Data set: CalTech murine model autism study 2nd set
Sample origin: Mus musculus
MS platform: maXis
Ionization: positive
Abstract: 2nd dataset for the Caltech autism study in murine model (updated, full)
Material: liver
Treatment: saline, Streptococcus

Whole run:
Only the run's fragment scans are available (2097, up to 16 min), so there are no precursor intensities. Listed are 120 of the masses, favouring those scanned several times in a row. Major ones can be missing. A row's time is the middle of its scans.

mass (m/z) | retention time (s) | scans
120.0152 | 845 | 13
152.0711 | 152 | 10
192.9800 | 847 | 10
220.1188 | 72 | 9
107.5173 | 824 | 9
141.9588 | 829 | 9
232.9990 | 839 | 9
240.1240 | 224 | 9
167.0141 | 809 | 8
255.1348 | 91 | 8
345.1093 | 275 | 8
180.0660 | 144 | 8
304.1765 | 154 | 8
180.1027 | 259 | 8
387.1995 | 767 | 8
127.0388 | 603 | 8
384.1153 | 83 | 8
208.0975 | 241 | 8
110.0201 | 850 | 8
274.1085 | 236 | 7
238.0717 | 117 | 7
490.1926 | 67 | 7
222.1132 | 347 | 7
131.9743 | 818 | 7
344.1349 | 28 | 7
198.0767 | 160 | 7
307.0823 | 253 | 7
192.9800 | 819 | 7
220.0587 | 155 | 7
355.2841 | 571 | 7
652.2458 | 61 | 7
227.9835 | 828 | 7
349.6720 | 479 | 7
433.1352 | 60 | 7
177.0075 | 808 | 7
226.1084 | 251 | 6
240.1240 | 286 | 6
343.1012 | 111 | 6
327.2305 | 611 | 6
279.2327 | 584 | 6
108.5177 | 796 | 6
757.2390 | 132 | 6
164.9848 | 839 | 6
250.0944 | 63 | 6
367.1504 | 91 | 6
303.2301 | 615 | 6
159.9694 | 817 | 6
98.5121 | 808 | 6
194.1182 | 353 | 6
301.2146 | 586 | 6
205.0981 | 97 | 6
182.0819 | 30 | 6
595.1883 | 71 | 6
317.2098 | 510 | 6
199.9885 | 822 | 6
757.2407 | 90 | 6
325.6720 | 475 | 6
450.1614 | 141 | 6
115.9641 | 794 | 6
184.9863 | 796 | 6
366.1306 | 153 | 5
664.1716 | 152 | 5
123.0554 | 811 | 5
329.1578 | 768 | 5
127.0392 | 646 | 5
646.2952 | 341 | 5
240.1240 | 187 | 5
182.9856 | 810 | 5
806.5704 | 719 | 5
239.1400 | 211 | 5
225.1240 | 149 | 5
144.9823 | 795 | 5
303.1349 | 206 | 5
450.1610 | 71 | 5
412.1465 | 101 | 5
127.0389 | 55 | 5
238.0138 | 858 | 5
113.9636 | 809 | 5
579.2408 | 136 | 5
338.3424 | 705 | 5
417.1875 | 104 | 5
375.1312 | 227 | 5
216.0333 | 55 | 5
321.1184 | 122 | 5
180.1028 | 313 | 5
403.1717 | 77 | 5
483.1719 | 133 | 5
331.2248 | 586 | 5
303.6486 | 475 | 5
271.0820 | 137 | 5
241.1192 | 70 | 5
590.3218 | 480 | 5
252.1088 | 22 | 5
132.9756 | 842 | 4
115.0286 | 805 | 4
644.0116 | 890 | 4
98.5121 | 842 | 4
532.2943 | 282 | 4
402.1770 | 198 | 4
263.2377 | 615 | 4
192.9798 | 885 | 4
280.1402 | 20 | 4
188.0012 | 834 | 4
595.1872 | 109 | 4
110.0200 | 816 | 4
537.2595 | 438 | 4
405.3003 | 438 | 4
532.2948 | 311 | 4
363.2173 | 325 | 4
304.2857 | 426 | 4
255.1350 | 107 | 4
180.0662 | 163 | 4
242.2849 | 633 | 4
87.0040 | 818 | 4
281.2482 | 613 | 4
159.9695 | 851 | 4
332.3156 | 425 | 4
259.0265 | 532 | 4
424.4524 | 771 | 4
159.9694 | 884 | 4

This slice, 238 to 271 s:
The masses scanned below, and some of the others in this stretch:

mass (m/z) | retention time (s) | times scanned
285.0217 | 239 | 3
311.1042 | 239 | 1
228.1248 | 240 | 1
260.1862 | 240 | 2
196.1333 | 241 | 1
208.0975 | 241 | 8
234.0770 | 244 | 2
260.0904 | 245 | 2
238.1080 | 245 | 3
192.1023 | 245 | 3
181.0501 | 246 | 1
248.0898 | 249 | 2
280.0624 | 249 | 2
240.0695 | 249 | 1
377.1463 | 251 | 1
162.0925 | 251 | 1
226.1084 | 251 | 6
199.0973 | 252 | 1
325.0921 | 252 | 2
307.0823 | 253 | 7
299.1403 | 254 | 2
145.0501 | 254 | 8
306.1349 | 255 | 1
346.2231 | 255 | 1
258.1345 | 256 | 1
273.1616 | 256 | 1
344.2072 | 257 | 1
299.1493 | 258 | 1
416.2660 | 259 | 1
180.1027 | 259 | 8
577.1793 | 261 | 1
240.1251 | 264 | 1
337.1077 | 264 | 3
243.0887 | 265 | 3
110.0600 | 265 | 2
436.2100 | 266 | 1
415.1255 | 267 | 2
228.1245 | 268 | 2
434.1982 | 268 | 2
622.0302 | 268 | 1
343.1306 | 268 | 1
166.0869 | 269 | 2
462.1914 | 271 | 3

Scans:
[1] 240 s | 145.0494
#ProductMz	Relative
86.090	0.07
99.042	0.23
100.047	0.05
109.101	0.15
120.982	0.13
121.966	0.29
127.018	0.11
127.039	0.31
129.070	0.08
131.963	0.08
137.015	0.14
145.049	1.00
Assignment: The ion is C6H9O4+.

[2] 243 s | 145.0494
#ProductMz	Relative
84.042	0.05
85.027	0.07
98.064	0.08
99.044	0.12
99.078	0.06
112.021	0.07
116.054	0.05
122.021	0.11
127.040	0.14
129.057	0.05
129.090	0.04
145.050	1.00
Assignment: The ion is C6H9O4+.

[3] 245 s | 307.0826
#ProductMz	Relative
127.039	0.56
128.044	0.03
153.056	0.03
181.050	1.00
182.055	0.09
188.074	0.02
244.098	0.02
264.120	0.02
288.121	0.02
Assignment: C15H15O7+; most likely C15H14O7 as [M+H]+. No structure assigned. This scan alone may not settle the call.
Annotated peaks: m/z 127.039 C6H7O3+ (loss of C9H8O4); m/z 181.050 C9H9O4+ (loss of C6H6O3)

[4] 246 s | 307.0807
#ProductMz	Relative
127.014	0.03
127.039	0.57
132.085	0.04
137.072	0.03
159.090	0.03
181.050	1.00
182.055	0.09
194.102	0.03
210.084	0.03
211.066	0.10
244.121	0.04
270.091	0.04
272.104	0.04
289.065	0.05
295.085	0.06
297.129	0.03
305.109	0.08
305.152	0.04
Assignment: Best ion formula, uncertain: C15H15O7+.
Annotated peaks: m/z 127.039 C6H7O3+ (loss of C9H8O4); m/z 181.050 C9H9O4+ (loss of C6H6O3)

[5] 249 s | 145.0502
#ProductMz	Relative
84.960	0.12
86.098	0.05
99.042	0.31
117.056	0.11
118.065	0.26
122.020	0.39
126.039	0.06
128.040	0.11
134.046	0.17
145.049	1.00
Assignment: Best ion formula, uncertain: C6H9O4+.

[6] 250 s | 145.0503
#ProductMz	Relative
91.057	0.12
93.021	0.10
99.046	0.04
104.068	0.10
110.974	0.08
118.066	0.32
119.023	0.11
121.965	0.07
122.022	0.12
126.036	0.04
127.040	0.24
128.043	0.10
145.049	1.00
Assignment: Best ion formula, uncertain: C6H9O4+. This scan alone may not settle the call.

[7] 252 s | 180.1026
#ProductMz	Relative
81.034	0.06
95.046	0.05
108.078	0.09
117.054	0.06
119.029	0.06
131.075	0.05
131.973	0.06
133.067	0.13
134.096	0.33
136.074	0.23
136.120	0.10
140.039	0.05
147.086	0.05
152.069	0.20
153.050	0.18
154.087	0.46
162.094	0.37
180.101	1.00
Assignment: C10H14NO2+; most likely C10H13NO2 as [M+H]+. No structure assigned.

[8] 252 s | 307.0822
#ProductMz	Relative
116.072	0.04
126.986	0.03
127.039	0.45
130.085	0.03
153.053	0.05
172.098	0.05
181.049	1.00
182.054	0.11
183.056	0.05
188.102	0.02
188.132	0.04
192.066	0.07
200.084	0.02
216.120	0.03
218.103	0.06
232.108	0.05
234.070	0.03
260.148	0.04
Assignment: C15H15O7+; most likely C15H14O7 as [M+H]+. No structure assigned. This scan alone may not settle the call.
Annotated peaks: m/z 127.039 C6H7O3+ (loss of C9H8O4); m/z 181.049 C9H9O4+ (loss of C6H6O3)

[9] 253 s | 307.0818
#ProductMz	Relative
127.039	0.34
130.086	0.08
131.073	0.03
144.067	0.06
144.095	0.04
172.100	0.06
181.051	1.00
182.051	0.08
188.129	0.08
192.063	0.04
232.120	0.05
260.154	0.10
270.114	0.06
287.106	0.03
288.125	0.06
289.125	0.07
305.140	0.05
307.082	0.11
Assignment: Best ion formula, uncertain: C15H15O7+.
Annotated peaks: m/z 127.039 C6H7O3+ (loss of C9H8O4); m/z 181.051 C9H9O4+ (loss of C6H6O3); m/z 307.082 C15H15O7+ precursor

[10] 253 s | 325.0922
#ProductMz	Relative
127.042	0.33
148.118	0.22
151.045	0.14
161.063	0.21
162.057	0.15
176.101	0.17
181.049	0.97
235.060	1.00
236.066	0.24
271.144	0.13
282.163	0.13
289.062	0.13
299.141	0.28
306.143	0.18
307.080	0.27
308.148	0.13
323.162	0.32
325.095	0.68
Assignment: Best ion formula, uncertain: C15H17O8+.

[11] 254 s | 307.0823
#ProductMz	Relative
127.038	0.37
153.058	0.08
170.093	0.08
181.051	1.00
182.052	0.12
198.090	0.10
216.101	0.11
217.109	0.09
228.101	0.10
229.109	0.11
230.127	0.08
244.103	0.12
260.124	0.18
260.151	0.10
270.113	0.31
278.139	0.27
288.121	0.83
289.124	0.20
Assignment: Best ion formula, uncertain: C15H15O7+. Much of the strong signal is not assigned to this ion.

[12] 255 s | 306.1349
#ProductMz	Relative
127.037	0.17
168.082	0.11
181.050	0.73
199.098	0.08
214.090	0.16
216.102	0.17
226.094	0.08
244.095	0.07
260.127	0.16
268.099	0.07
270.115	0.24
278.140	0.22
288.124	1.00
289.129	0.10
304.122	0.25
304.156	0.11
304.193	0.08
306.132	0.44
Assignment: Best ion formula, uncertain: C16H20NO5+.
Annotated peaks: m/z 168.082 C12H10N+ (loss of C4H10O5); m/z 181.050 C9H9O4+ (loss of C7H11NO); m/z 199.098 C10H15O4+ (loss of C6H5NO); m/z 216.102 C13H14NO2+ (loss of C3H6O3); m/z 260.127 C15H18NO3+ (loss of CH2O2); m/z 270.115 C16H16NO3+ (loss of 2 H2O); m/z 278.140 C15H20NO4+ (loss of CO); m/z 288.124 C16H18NO4+ (loss of H2O); m/z 306.132 C16H20NO5+ precursor

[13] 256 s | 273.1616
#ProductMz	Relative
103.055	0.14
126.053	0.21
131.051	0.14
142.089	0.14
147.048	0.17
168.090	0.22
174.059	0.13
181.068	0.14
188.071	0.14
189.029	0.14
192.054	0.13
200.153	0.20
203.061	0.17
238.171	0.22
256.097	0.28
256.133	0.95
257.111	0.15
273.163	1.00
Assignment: Ranked ion formulas (unconfirmed): C16H21N2O2+, score 0.56. Top candidate: [M+H]+ of C16H20N2O2. Under C16H21N2O2+: peaks explained: 256.133 C16H18NO2+, 188.071 C11H10NO2+, 103.055 C8H7+. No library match.

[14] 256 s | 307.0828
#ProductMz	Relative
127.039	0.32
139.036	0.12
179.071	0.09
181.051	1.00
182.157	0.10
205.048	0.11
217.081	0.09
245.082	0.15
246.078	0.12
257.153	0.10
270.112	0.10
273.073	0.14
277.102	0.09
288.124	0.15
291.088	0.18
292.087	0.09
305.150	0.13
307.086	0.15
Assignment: Best ion formula, uncertain: C15H15O7+.
Annotated peaks: m/z 127.039 C6H7O3+ (loss of C9H8O4); m/z 179.071 C10H11O3+ (loss of C5H4O4); m/z 181.051 C9H9O4+ (loss of C6H6O3); m/z 205.048 C11H9O4+ (loss of C4H6O3); m/z 245.082 C14H13O4+ (loss of CH2O3)

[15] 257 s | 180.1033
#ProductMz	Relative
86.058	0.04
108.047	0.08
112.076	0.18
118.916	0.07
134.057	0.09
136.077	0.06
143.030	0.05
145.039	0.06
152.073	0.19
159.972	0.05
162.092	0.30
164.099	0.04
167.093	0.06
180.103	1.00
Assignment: The ion is C10H14NO2+. This scan alone may not settle the call.

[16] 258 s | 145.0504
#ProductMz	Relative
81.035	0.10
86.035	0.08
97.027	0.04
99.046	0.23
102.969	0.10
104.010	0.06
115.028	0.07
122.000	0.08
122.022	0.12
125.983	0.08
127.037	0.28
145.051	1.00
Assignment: Best ion formula, uncertain: C6H9O4+.

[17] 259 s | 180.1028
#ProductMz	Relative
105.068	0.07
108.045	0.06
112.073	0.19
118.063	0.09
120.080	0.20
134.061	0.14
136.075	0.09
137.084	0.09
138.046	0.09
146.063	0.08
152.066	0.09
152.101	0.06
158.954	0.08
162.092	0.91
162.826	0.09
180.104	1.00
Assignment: C10H14NO2+; most likely C10H13NO2 as [M+H]+. No structure assigned.
Annotated peaks: m/z 108.045 C6H6NO+ (loss of C4H8O); m/z 120.080 C8H10N+ (loss of C2H4O2); m/z 134.061 C8H8NO+ (loss of C2H6O); m/z 136.075 C8H10NO+ (loss of C2H4O); m/z 162.092 C10H12NO+ (loss of H2O); m/z 180.104 C10H14NO2+ precursor

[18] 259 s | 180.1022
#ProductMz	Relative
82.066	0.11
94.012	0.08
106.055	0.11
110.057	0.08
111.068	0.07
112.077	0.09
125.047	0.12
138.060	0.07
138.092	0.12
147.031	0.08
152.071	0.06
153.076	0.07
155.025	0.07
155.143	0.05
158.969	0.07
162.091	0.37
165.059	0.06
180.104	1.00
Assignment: Neutral losses: H2O to 162.091, C2H4 to 152.071, C2H2O to 138.092. Ranked ion formulas (unconfirmed): C10H14NO2+, score 0.75. Top candidate: [M+H]+ of C10H13NO2. Under C10H14NO2+: fragments: 162.091 C10H12NO+, 152.071 C8H10NO2+, 138.092 C8H12NO+, 82.066 C5H8N+. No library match.

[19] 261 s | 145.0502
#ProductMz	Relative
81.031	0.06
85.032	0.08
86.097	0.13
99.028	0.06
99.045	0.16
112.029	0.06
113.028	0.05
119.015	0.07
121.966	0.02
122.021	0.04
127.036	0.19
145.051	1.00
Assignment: Neutral losses: CH2O2 to 99.045. Small ions: 99.045 C5H7O2+. No formula scored well. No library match.

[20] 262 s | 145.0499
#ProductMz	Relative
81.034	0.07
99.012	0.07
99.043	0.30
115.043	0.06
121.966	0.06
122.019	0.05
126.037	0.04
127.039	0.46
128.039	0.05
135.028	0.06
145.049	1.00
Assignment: The ion is C6H9O4+. This scan alone may not settle the call.
Annotated peaks: m/z 81.034 C5H5O+ (loss of CH2O2 + H2O); m/z 99.043 C5H7O2+ (loss of CH2O2); m/z 127.039 C6H7O3+ (loss of H2O); m/z 145.049 C6H9O4+ precursor

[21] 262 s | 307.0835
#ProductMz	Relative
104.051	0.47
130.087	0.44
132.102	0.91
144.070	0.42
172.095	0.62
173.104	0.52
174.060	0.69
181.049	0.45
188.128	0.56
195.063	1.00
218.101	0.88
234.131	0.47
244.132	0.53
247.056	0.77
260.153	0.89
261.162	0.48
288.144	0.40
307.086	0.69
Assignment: Best ion formula, uncertain: C15H15O7+. This scan alone may not settle the call. Much of the strong signal is not assigned to this ion.

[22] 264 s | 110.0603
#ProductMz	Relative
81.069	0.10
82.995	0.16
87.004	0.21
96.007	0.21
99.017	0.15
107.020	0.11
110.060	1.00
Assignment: Best ion formula, uncertain: C6H8NO+. This spectrum alone may not be enough to confirm it.

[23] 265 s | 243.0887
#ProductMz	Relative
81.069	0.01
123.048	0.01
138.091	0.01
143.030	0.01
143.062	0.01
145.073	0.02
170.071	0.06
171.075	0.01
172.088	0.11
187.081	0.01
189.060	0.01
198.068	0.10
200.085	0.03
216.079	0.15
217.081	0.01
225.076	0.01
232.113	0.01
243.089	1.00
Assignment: C12H10N4O2, [M+H]+: lumichrome or an isomer (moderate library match). Cc1cc2nc3[nH]c(=O)[nH]c(=O)c3nc2cc1C. Class: Organoheterocyclic compounds / Pteridines and derivatives.
Annotated peaks: m/z 170.071 C10H8N3+ (loss of C2H3NO2); m/z 172.088 C10H10N3+ (loss of C2HNO2); m/z 198.068 C11H8N3O+ (loss of CH3NO); m/z 216.079 C11H10N3O2+ (loss of HCN); m/z 243.089 C12H11N4O2+ precursor

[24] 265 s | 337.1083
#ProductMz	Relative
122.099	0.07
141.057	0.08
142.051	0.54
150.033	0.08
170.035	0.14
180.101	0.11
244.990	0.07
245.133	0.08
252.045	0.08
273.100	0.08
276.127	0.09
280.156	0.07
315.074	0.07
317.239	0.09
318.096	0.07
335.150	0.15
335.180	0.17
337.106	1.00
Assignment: Best ion formula, uncertain: C20H17O5+. This scan alone may not settle the call.

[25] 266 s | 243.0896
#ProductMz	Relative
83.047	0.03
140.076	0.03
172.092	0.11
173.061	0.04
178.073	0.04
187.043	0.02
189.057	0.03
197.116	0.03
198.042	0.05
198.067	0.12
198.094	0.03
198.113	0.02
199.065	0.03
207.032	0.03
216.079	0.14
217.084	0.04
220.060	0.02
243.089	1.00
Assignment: Best ion formula, uncertain: C12H11N4O2+.

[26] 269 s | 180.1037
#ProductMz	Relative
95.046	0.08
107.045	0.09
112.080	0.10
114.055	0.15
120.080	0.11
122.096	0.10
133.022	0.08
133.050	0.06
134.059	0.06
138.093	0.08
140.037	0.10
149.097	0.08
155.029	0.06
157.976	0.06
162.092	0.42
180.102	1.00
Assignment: C10H14NO2+; most likely C10H13NO2 as [M+H]+. No structure assigned. This scan alone may not settle the call.
Annotated peaks: m/z 114.055 C5H8NO2+ (loss of C5H6); m/z 120.080 C8H10N+ (loss of C2H4O2); m/z 122.096 C8H12N+ (loss of C2H2O2); m/z 138.093 C8H12NO+ (loss of C2H2O); m/z 162.092 C10H12NO+ (loss of H2O); m/z 180.102 C10H14NO2+ precursor

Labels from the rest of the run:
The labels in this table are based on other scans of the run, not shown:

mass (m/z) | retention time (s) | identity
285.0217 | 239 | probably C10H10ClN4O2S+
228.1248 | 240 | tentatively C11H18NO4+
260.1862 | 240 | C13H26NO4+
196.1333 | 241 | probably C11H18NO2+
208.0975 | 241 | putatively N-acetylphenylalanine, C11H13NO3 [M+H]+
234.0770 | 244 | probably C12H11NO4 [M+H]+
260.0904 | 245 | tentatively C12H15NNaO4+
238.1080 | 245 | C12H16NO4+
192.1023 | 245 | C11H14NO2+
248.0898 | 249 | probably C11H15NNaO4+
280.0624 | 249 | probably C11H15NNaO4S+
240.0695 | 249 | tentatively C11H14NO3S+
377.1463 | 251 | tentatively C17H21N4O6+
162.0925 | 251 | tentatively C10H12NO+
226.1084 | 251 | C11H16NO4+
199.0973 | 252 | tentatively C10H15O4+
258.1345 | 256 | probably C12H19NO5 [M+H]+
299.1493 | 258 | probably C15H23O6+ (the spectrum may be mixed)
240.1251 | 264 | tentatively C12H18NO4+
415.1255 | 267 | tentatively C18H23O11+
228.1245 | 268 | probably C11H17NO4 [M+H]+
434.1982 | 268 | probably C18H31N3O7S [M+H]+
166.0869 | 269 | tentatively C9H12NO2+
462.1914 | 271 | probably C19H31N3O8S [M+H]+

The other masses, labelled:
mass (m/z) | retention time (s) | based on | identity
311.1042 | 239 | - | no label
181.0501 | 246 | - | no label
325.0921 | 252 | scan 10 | tentatively C15H17O8+
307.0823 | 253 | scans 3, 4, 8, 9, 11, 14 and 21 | probably C15H14O7 [M+H]+
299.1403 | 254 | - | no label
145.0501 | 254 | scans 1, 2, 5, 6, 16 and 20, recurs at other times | probably C6H9O4+ (perhaps background, or a peak's tail)
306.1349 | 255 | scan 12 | tentatively C16H20NO5+
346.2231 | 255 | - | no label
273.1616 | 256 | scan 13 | no label
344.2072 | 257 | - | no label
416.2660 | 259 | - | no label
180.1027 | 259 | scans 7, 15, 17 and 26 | probably C10H13NO2 [M+H]+
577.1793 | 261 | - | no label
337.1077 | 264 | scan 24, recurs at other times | tentatively C20H17O5+ (perhaps background, or a peak's tail)
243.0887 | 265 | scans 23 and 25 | tentatively lumichrome or an isomer, C12H10N4O2 [M+H]+
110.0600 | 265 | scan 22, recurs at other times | tentatively C6H8NO+ (perhaps background, or a peak's tail)
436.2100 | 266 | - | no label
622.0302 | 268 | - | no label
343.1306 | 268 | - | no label